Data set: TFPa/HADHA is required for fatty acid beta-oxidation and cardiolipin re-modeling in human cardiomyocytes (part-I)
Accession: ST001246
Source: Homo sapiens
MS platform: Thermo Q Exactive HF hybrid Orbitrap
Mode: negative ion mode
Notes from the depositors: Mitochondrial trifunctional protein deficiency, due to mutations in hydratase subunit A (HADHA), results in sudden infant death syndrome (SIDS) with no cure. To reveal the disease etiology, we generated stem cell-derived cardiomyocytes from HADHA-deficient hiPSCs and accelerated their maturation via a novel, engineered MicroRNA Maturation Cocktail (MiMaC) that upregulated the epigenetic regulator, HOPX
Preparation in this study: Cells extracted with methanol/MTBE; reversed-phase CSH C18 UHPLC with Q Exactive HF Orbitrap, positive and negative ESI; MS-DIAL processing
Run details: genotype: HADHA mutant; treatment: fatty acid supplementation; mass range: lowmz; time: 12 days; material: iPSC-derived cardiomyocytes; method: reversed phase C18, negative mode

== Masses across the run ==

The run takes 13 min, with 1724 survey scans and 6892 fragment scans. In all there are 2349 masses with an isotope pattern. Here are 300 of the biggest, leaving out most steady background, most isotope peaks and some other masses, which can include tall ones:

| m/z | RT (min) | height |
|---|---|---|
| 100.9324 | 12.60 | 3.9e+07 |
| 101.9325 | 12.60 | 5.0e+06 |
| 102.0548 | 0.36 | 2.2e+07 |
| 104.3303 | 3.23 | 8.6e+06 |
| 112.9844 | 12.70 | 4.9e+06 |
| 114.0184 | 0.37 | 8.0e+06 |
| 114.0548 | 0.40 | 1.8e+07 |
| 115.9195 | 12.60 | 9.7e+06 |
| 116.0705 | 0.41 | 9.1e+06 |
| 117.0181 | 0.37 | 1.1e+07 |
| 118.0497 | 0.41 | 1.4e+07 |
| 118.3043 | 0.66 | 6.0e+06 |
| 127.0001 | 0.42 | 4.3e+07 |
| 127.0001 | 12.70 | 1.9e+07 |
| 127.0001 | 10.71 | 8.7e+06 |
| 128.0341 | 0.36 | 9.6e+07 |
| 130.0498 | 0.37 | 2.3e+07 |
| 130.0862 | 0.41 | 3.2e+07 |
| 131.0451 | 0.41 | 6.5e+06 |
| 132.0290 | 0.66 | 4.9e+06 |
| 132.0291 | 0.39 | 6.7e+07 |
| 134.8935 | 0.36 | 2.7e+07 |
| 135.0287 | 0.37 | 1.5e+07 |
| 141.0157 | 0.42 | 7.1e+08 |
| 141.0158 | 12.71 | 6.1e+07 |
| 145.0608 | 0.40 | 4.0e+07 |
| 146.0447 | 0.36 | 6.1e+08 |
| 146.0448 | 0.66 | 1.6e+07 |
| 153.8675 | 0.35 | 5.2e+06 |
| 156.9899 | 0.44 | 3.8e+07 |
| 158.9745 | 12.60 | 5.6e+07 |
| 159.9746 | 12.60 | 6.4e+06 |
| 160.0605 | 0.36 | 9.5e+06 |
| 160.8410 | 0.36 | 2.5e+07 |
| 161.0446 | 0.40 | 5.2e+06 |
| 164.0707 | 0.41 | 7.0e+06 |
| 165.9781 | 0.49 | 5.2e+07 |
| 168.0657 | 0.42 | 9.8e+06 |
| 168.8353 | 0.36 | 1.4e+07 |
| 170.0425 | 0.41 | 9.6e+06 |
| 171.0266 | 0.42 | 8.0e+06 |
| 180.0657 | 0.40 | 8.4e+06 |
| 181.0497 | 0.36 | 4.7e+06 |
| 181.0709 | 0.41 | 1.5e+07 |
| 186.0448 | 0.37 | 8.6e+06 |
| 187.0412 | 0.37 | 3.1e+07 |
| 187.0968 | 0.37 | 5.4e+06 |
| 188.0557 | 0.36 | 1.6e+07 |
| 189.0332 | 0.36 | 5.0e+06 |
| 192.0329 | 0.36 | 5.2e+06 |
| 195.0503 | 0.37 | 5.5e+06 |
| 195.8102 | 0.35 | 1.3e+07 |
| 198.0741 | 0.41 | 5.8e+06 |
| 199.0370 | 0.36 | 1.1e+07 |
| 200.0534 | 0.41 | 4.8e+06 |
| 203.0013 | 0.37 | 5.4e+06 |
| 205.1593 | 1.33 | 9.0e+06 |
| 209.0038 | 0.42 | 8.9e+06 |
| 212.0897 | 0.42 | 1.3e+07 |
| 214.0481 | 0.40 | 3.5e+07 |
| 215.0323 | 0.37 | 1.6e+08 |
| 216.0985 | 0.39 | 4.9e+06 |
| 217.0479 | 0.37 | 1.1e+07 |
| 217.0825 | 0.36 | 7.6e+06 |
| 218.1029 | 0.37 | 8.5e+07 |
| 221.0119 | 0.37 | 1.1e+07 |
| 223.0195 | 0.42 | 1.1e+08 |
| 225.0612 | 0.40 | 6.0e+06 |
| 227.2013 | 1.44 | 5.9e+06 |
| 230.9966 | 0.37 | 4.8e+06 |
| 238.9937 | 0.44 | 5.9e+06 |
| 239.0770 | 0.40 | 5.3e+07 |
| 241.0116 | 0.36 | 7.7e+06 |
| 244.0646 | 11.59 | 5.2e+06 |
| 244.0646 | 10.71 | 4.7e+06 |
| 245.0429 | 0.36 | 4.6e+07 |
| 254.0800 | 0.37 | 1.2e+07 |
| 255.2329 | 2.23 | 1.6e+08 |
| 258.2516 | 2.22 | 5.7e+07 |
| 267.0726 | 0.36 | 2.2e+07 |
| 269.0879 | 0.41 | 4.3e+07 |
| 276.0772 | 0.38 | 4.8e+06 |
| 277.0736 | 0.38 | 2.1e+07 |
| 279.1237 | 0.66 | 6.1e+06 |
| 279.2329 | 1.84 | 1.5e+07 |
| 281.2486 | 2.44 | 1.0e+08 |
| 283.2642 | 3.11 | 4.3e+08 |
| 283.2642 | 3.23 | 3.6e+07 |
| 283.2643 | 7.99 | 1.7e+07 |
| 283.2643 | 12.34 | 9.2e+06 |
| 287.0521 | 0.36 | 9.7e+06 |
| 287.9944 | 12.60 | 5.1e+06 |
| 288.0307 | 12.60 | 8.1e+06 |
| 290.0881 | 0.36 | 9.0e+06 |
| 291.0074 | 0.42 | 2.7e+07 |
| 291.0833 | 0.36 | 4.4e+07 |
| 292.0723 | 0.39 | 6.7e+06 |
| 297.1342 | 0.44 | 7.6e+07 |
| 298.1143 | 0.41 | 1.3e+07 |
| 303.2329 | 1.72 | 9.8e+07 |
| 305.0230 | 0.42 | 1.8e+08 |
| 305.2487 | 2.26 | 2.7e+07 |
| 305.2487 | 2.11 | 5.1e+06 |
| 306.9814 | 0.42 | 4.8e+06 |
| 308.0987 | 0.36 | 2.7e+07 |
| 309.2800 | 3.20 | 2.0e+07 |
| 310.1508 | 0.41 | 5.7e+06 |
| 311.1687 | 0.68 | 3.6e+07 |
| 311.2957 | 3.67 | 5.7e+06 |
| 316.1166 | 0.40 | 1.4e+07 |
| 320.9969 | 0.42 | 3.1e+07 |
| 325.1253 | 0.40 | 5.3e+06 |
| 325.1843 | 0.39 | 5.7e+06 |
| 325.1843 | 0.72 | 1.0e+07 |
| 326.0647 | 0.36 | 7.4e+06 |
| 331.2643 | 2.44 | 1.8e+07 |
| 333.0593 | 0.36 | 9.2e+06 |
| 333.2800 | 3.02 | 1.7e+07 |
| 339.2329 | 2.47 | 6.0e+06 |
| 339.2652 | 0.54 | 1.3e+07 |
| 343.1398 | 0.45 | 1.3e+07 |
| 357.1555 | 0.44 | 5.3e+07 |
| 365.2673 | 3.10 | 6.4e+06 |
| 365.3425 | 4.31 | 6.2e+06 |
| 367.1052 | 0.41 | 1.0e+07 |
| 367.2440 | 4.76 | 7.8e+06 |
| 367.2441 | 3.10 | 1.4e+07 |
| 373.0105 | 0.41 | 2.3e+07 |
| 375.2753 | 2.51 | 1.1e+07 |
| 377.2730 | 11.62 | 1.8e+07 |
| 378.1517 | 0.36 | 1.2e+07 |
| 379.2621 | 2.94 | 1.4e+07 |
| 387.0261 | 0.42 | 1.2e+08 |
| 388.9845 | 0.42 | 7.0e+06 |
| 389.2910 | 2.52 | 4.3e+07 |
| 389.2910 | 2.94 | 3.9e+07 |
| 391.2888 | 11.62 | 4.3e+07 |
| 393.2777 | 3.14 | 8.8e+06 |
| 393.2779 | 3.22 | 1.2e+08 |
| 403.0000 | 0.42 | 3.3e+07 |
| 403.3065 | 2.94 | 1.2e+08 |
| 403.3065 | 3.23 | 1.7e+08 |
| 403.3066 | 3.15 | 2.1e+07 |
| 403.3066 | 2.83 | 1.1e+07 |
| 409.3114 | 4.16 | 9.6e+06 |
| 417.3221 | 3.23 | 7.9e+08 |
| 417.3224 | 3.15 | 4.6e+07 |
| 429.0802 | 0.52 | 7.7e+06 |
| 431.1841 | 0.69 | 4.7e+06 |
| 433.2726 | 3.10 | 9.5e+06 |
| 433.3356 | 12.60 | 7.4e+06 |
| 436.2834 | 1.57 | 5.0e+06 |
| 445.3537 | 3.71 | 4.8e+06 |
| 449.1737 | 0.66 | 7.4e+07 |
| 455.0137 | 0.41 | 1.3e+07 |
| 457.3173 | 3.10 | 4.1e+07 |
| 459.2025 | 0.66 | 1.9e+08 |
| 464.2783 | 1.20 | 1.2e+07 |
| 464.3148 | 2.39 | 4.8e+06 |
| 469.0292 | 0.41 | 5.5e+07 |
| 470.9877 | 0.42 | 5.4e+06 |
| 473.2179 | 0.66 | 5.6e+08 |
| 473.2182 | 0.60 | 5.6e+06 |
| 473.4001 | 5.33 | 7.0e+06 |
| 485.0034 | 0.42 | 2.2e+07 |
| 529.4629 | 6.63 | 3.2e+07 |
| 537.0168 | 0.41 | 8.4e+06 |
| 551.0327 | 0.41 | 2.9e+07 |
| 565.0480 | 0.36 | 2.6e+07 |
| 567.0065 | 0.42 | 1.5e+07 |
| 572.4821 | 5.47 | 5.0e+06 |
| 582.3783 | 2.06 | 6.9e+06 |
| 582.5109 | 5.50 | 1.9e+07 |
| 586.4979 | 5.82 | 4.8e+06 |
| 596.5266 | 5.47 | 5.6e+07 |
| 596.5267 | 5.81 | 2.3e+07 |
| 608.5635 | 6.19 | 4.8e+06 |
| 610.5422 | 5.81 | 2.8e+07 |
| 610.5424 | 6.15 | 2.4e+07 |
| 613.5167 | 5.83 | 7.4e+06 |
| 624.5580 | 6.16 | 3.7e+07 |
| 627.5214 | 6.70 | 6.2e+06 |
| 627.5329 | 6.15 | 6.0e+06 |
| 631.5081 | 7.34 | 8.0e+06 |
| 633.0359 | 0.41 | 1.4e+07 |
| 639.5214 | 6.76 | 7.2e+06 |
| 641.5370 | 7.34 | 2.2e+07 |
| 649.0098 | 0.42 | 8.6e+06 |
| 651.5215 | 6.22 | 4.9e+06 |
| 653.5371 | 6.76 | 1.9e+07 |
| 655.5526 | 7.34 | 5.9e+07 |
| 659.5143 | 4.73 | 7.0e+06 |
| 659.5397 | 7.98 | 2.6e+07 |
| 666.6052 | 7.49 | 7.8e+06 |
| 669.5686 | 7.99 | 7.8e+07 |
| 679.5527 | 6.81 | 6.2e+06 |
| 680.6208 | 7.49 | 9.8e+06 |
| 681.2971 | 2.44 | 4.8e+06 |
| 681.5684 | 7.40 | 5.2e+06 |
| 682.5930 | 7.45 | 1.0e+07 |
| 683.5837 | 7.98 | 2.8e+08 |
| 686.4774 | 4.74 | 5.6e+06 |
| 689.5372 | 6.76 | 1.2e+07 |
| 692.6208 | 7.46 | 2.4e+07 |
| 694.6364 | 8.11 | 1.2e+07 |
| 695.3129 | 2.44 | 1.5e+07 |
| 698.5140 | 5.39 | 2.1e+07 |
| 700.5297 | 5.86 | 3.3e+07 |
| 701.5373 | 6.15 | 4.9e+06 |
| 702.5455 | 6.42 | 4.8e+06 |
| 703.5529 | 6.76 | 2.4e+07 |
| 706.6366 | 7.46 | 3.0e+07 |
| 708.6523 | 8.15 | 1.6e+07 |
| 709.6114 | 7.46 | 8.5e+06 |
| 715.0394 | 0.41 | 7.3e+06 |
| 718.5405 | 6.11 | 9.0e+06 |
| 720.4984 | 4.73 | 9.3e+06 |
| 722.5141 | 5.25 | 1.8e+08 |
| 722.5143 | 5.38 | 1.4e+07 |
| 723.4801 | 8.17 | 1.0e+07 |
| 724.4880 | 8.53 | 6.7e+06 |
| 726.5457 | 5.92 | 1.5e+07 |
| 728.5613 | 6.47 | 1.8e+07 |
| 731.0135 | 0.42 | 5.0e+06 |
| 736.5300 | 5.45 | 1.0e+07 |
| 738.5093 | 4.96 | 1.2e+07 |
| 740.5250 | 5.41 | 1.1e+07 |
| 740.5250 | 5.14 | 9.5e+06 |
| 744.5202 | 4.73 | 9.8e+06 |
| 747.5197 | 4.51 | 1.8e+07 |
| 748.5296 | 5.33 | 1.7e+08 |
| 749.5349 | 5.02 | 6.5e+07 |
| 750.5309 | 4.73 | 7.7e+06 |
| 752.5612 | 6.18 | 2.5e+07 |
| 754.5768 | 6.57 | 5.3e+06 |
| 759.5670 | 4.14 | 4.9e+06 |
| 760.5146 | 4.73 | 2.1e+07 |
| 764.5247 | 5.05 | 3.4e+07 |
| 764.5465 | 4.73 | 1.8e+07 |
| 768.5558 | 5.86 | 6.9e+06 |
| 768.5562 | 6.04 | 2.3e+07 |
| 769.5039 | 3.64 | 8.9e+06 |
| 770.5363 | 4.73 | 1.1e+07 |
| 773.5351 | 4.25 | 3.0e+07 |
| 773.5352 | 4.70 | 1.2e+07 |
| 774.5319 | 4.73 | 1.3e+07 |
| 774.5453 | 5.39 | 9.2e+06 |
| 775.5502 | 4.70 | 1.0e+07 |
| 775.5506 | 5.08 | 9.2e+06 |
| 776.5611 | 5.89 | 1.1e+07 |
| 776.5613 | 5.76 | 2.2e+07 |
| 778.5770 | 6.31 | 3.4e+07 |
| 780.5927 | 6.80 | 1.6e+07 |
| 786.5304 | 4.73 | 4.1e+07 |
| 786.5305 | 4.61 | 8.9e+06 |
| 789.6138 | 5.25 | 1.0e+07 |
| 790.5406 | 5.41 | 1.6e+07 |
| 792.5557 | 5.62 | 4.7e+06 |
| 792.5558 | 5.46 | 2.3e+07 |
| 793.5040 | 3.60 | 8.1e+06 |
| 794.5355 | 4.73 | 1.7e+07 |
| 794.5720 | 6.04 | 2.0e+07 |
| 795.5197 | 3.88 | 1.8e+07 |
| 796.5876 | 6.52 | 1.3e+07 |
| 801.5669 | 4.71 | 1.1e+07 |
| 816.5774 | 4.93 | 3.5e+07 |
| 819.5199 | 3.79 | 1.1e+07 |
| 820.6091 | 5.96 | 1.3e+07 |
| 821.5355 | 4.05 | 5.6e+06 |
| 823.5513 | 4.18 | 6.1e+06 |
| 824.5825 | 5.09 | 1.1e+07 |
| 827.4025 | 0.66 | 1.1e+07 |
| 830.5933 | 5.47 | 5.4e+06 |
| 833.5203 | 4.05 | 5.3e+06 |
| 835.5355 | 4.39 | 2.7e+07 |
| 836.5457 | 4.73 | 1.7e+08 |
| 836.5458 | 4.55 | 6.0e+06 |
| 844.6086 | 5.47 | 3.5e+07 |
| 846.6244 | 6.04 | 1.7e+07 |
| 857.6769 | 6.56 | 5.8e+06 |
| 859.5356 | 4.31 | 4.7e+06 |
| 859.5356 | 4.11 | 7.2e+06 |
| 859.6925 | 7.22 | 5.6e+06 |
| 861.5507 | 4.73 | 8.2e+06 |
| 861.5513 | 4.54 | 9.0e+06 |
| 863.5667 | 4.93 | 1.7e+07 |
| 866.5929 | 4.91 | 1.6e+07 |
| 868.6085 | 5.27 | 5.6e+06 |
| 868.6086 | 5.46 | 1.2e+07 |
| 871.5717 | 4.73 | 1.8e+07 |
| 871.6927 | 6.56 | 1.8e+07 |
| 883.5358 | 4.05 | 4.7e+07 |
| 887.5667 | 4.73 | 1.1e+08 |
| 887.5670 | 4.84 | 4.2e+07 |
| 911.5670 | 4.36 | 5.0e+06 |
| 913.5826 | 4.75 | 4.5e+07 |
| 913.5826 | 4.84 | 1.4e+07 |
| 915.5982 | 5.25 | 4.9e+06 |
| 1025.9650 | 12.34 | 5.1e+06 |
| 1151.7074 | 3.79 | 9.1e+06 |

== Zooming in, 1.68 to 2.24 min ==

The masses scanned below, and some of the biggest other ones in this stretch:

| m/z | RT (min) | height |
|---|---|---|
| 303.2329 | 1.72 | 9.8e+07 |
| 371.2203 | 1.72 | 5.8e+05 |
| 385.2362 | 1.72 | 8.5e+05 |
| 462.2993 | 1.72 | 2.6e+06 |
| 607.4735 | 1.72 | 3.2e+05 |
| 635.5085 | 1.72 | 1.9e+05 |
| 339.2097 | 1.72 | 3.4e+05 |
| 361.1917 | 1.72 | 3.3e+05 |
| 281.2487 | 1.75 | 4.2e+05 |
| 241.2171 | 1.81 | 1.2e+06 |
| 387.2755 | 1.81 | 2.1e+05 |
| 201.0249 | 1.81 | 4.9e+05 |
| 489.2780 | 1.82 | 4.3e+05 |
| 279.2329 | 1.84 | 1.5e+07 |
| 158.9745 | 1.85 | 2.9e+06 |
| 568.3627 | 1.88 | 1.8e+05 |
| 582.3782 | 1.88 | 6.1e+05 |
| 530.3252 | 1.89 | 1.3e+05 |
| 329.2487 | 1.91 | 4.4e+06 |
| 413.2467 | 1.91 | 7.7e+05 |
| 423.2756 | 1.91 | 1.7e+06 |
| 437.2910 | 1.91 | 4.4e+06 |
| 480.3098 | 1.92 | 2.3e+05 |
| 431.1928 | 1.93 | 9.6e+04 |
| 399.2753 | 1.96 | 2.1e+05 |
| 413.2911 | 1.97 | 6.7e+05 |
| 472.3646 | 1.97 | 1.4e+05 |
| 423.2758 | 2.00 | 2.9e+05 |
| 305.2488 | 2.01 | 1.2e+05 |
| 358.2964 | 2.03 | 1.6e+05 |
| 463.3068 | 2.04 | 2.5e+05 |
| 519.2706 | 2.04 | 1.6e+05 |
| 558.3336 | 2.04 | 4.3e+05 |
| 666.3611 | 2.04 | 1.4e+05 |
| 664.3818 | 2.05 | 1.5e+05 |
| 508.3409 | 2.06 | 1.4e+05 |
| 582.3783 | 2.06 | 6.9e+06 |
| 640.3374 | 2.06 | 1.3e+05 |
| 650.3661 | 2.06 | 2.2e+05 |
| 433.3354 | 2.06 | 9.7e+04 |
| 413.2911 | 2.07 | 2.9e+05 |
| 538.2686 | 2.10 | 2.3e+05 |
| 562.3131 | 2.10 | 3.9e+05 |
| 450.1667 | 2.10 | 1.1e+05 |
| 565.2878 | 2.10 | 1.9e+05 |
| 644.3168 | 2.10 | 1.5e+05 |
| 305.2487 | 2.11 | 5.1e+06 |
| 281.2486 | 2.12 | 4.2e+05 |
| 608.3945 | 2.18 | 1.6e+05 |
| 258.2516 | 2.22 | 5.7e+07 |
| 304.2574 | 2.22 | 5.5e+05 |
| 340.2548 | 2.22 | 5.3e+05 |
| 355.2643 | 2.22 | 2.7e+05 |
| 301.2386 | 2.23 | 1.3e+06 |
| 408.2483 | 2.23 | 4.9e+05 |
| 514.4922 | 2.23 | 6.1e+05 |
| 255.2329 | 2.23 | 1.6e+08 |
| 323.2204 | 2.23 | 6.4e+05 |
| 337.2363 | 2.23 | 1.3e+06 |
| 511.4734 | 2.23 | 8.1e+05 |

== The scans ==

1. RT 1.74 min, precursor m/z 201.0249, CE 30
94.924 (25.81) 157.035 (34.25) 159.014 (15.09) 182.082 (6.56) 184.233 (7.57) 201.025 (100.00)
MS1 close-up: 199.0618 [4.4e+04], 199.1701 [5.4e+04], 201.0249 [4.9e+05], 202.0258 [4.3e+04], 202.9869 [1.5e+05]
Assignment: Precursor loses C2H2O to 159.014, CO2 to 157.035.

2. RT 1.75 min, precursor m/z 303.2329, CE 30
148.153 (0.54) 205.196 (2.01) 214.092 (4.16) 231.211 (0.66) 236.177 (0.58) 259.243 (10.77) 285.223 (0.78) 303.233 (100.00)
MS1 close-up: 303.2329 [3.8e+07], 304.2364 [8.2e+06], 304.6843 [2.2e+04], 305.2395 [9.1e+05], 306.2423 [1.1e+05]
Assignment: Likely formula C20H32O2 ([M-H]-, ion C20H31O2-). Likely class: Fatty Acyls.
Fragment ions:
205.196 C15H25- loss of C5H6O2
231.211 C17H27- loss of C3H4O2
259.243 C19H31- loss of CO2
285.223 C20H29O- loss of H2O
303.233 precursor

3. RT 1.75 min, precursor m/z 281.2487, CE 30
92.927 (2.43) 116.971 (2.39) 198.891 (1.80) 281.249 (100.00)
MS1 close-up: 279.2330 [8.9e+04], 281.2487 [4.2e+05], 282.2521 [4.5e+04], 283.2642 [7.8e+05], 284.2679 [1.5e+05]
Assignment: Ion formula probably C18H33O2-.

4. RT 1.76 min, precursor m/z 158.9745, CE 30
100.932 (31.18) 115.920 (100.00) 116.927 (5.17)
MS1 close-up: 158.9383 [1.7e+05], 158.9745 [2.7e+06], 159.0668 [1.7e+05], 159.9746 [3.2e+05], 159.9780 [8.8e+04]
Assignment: Likely inorganic or metal-containing ion.

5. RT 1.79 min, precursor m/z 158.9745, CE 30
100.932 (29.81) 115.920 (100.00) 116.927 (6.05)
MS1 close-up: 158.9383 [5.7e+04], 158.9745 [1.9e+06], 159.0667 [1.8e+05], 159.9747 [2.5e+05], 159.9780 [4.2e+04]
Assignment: Likely inorganic or metal-containing ion.

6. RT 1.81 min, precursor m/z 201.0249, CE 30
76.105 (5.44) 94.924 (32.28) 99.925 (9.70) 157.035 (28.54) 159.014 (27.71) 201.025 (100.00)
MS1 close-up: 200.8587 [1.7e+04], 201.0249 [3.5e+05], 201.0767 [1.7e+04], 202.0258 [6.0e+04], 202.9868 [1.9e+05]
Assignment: Precursor loses C2H2O to 159.014, CO2 to 157.035.

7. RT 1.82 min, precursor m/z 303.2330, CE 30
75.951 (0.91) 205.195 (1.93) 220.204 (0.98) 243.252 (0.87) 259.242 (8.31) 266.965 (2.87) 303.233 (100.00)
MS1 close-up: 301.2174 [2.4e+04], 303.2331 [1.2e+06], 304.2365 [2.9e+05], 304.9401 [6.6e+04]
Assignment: Likely formula C20H32O2 ([M-H]-, ion C20H31O2-). Likely class: Fatty Acyls. This scan alone may not settle the call.
Fragment ions:
205.195 C15H25- loss of C5H6O2
259.242 C19H31- loss of CO2
303.233 precursor

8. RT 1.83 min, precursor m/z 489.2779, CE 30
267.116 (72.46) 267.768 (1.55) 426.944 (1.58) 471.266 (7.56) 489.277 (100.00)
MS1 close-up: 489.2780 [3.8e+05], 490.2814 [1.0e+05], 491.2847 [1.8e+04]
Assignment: Ion formula probably C28H42O5P-.
Fragment ions:
267.116 C14H20O3P-
471.266 C28H40O4P- loss of H2O
489.277 precursor

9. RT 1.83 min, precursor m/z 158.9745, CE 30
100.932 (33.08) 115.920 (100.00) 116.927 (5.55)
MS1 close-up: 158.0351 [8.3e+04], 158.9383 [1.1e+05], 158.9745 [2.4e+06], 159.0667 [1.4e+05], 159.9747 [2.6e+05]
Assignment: Likely inorganic or metal-containing ion.

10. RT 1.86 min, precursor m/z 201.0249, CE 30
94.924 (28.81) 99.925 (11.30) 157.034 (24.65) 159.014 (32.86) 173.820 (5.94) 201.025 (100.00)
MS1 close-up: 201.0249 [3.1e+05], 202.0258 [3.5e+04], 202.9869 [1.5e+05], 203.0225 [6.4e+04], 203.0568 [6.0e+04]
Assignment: Precursor loses C2H2O to 159.014, CO2 to 157.034.

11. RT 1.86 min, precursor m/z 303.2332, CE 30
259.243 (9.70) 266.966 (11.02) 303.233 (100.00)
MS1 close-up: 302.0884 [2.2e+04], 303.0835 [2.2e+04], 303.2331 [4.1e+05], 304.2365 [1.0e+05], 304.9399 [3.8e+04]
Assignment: Likely formula C20H32O2 ([M-H]-, ion C20H31O2-).

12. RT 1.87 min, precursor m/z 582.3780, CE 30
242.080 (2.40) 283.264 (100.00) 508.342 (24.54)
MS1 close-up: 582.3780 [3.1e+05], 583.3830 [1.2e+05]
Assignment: Tentatively the lipid LPC 18:0 (C26H54NO7P, [M+CH3COO]-).
Fragment ions:
283.264 C18H35O2-

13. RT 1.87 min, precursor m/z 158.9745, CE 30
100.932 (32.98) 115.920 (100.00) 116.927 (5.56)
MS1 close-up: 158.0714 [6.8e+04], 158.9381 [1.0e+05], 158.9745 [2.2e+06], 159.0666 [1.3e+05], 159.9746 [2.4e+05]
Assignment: Likely inorganic or metal-containing ion.

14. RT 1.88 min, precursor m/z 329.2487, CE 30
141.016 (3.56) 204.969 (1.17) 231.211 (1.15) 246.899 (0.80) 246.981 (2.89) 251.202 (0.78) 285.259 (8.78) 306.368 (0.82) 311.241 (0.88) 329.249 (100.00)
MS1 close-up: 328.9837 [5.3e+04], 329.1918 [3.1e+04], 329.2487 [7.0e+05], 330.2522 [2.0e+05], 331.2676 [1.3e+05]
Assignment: Ion formula probably C22H33O2-. The call may need more than this one scan.
Fragment ions:
231.211 C17H27- loss of C5H6O2
251.202 C16H27O2- loss of C6H6
285.259 C21H33- loss of CO2
329.249 precursor

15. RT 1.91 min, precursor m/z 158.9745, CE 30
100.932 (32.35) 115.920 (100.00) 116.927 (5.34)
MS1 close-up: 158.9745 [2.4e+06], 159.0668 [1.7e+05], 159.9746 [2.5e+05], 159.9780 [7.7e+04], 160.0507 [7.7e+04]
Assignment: Likely inorganic or metal-containing ion.

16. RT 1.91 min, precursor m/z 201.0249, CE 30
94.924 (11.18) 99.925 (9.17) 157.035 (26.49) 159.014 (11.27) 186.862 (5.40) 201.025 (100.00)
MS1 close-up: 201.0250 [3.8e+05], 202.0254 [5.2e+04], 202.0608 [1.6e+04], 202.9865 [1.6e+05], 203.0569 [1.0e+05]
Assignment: Precursor loses C2H2O to 159.014, CO2 to 157.035.

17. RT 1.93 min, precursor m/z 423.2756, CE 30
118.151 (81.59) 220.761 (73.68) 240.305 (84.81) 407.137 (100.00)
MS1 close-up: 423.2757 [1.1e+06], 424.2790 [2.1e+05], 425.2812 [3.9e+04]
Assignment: Ion formula probably C24H39O6-. Much of the strong signal is not assigned to this ion.

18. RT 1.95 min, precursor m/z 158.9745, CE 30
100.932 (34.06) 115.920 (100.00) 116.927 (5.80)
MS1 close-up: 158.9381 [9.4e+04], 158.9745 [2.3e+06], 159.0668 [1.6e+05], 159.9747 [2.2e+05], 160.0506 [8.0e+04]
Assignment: Likely inorganic or metal-containing ion.

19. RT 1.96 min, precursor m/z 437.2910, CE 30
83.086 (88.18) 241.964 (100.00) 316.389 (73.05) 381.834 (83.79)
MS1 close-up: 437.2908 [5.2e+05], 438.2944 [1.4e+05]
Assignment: Appears at about the same time as scan 17, and the two masses fit one molecule, C23H38O4, as [M+HCOO]- there and [M+CH3COO]- here. That would make the ion C25H41O6-.

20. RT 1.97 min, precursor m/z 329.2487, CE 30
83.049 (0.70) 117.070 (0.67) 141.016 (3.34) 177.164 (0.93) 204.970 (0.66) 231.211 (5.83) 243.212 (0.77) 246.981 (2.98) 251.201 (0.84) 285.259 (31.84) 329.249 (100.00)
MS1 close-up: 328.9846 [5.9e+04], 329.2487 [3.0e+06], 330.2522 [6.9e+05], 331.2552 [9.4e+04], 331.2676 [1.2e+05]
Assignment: Likely formula C22H34O2 ([M-H]-, ion C22H33O2-). Likely class: Fatty Acyls.
Fragment ions:
285.259 C21H33- loss of CO2
329.249 precursor

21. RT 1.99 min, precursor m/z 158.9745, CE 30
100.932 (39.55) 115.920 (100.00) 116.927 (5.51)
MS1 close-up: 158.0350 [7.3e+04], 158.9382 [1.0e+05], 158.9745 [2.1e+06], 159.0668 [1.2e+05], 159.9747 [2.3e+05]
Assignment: Likely inorganic or metal-containing ion.

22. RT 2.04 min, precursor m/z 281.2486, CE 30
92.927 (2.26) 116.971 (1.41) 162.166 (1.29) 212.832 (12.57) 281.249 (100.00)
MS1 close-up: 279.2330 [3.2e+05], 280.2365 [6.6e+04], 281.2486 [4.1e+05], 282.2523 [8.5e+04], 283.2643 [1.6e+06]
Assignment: Likely inorganic or metal-containing ion. This scan alone may not settle the call.

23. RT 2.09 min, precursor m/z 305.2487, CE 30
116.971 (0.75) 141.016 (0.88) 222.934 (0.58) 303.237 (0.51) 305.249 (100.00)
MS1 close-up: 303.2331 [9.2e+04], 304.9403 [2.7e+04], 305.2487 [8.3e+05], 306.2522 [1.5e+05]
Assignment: The ion is C20H33O2-. This scan alone may not settle the call.

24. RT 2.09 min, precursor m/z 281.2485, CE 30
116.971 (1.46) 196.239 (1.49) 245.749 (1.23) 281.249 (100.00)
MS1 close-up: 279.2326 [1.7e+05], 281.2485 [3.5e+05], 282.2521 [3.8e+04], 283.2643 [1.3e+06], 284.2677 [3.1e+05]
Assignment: The ion is C18H33O2-. This scan alone may not settle the call.

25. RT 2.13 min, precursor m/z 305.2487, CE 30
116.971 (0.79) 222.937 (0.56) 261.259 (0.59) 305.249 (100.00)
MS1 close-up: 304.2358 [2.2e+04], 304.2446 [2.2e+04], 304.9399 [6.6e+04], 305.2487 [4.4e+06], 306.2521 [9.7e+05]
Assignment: Ion formula probably C20H33O2-.

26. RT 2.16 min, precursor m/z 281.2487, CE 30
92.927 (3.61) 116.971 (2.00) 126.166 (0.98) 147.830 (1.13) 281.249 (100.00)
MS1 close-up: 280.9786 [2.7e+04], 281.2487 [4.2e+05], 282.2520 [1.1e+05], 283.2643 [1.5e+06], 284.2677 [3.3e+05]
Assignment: The ion is C18H33O2-. This scan alone may not settle the call.

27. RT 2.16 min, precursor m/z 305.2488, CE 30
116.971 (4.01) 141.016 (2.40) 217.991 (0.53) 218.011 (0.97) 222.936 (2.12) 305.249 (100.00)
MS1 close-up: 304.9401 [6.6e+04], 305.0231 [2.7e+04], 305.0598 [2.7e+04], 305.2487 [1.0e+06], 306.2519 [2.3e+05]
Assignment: The ion is C20H33O2-. This scan alone may not settle the call.

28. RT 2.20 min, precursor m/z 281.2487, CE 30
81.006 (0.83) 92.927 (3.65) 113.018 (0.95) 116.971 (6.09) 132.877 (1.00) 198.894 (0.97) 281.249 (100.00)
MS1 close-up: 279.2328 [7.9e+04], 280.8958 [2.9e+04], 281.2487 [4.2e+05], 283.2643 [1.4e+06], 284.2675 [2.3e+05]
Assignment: Likely inorganic or metal-containing ion.

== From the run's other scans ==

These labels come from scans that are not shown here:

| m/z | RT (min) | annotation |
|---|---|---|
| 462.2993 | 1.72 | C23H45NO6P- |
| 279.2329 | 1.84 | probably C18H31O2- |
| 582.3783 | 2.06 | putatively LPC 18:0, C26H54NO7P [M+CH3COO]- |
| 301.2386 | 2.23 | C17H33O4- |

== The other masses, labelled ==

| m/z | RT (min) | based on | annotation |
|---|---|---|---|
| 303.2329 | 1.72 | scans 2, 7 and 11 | probably C20H32O2 [M-H]- |
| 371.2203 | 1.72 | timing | probably [M-H+HCOONa]- of the molecule that gives 303.2329 (C20H32O2) |
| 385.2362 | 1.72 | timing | probably [M-H+CH3COONa]- of the molecule that gives 303.2329 (C20H32O2) |
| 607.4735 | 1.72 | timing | probably [2M-H]- of the molecule that gives 303.2329 (C20H32O2) |
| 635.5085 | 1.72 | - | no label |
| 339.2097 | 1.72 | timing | probably [M+Cl]- of the molecule that gives 303.2329 (C20H32O2) |
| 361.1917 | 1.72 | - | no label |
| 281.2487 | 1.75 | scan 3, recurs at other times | tentatively C18H33O2- (perhaps background, or a peak's tail) |
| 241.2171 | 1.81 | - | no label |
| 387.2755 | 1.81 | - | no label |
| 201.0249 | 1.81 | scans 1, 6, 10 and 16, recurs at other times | no label (perhaps background, or a peak's tail) |
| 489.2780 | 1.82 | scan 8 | tentatively C28H42O5P- |
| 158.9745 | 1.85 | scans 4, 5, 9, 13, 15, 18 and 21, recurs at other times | probably an inorganic or metal-containing ion (perhaps background, or a peak's tail) |
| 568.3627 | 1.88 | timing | probably [M+HCOO]- of the molecule that gives 582.3782 (tentatively LPC 18:0) |
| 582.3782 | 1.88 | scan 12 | tentatively LPC 18:0, C26H54NO7P [M+CH3COO]- |
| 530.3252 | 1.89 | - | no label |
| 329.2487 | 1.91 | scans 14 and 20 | probably C22H34O2 [M-H]- |
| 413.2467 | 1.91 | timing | probably [M+Cl]- of the molecule that gives 437.2910 (tentatively C23H38O4) |
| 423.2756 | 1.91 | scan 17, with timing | probably [M+HCOO]- of the molecule that gives 437.2910 (tentatively C23H38O4) |
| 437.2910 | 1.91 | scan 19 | tentatively C25H41O6- (the spectrum may be mixed), which with 423.2756 and 413.2467 fits [M+CH3COO]- of C23H38O4 |
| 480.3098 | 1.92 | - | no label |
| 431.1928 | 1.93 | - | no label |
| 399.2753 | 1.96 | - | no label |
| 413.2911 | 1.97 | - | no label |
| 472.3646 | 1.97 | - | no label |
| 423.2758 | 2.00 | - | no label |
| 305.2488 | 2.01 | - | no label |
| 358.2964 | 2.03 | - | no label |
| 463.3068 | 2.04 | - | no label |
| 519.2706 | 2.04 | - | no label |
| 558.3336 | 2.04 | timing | probably [M+Cl]- of the molecule that gives 582.3783 (putatively LPC 18:0) |
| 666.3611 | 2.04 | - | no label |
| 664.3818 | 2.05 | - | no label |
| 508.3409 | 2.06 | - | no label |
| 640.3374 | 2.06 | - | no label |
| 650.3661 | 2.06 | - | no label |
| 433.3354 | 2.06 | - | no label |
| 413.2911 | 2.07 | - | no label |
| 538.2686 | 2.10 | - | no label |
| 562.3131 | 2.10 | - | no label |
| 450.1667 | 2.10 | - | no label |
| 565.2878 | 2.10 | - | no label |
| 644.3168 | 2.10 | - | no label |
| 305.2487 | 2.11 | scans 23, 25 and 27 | probably C20H33O2- |
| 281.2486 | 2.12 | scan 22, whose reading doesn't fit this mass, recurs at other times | no label (perhaps background, or a peak's tail) |
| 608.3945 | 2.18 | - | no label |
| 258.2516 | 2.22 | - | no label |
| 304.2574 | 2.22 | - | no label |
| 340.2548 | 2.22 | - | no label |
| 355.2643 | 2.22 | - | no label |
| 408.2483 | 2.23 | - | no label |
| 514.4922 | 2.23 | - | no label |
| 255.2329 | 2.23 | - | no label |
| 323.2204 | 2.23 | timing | probably [M-H+HCOONa]- of the molecule that gives 301.2386 (C16H32O2) |
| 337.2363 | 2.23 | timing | probably [M-H+CH3COONa]- of the molecule that gives 301.2386 (C16H32O2) |
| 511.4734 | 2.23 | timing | probably [2M-H]- of the molecule that gives 301.2386 (C16H32O2) |

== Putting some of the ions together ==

- At 1.72 min, 5 masses probably come from one molecule, C20H32O2: 303.2329 [M-H]-, 339.2097 [M+Cl]-, 371.2203 [M-H+HCOONa]-, 385.2362 [M-H+CH3COONa]- and 607.4735 [2M-H]-.
- At 1.88 min, 2 masses probably come from one molecule, tentatively LPC 18:0 (C26H54NO7P): 582.3782 [M+CH3COO]- and 568.3627 [M+HCOO]-.
- At 1.91 min, 3 masses probably come from one molecule, C23H38O4: 437.2910 [M+CH3COO]-, 423.2756 [M+HCOO]- and 413.2467 [M+Cl]-.
- At 2.06 min, 2 masses probably come from one molecule, putatively LPC 18:0 (C26H54NO7P): 582.3783 [M+CH3COO]- and 558.3336 [M+Cl]-.
- At 2.23 min, 4 masses probably come from one molecule, C16H32O2: 301.2386 [M+HCOO]-, 323.2204 [M-H+HCOONa]-, 337.2363 [M-H+CH3COONa]- and 511.4734 [2M-H]-.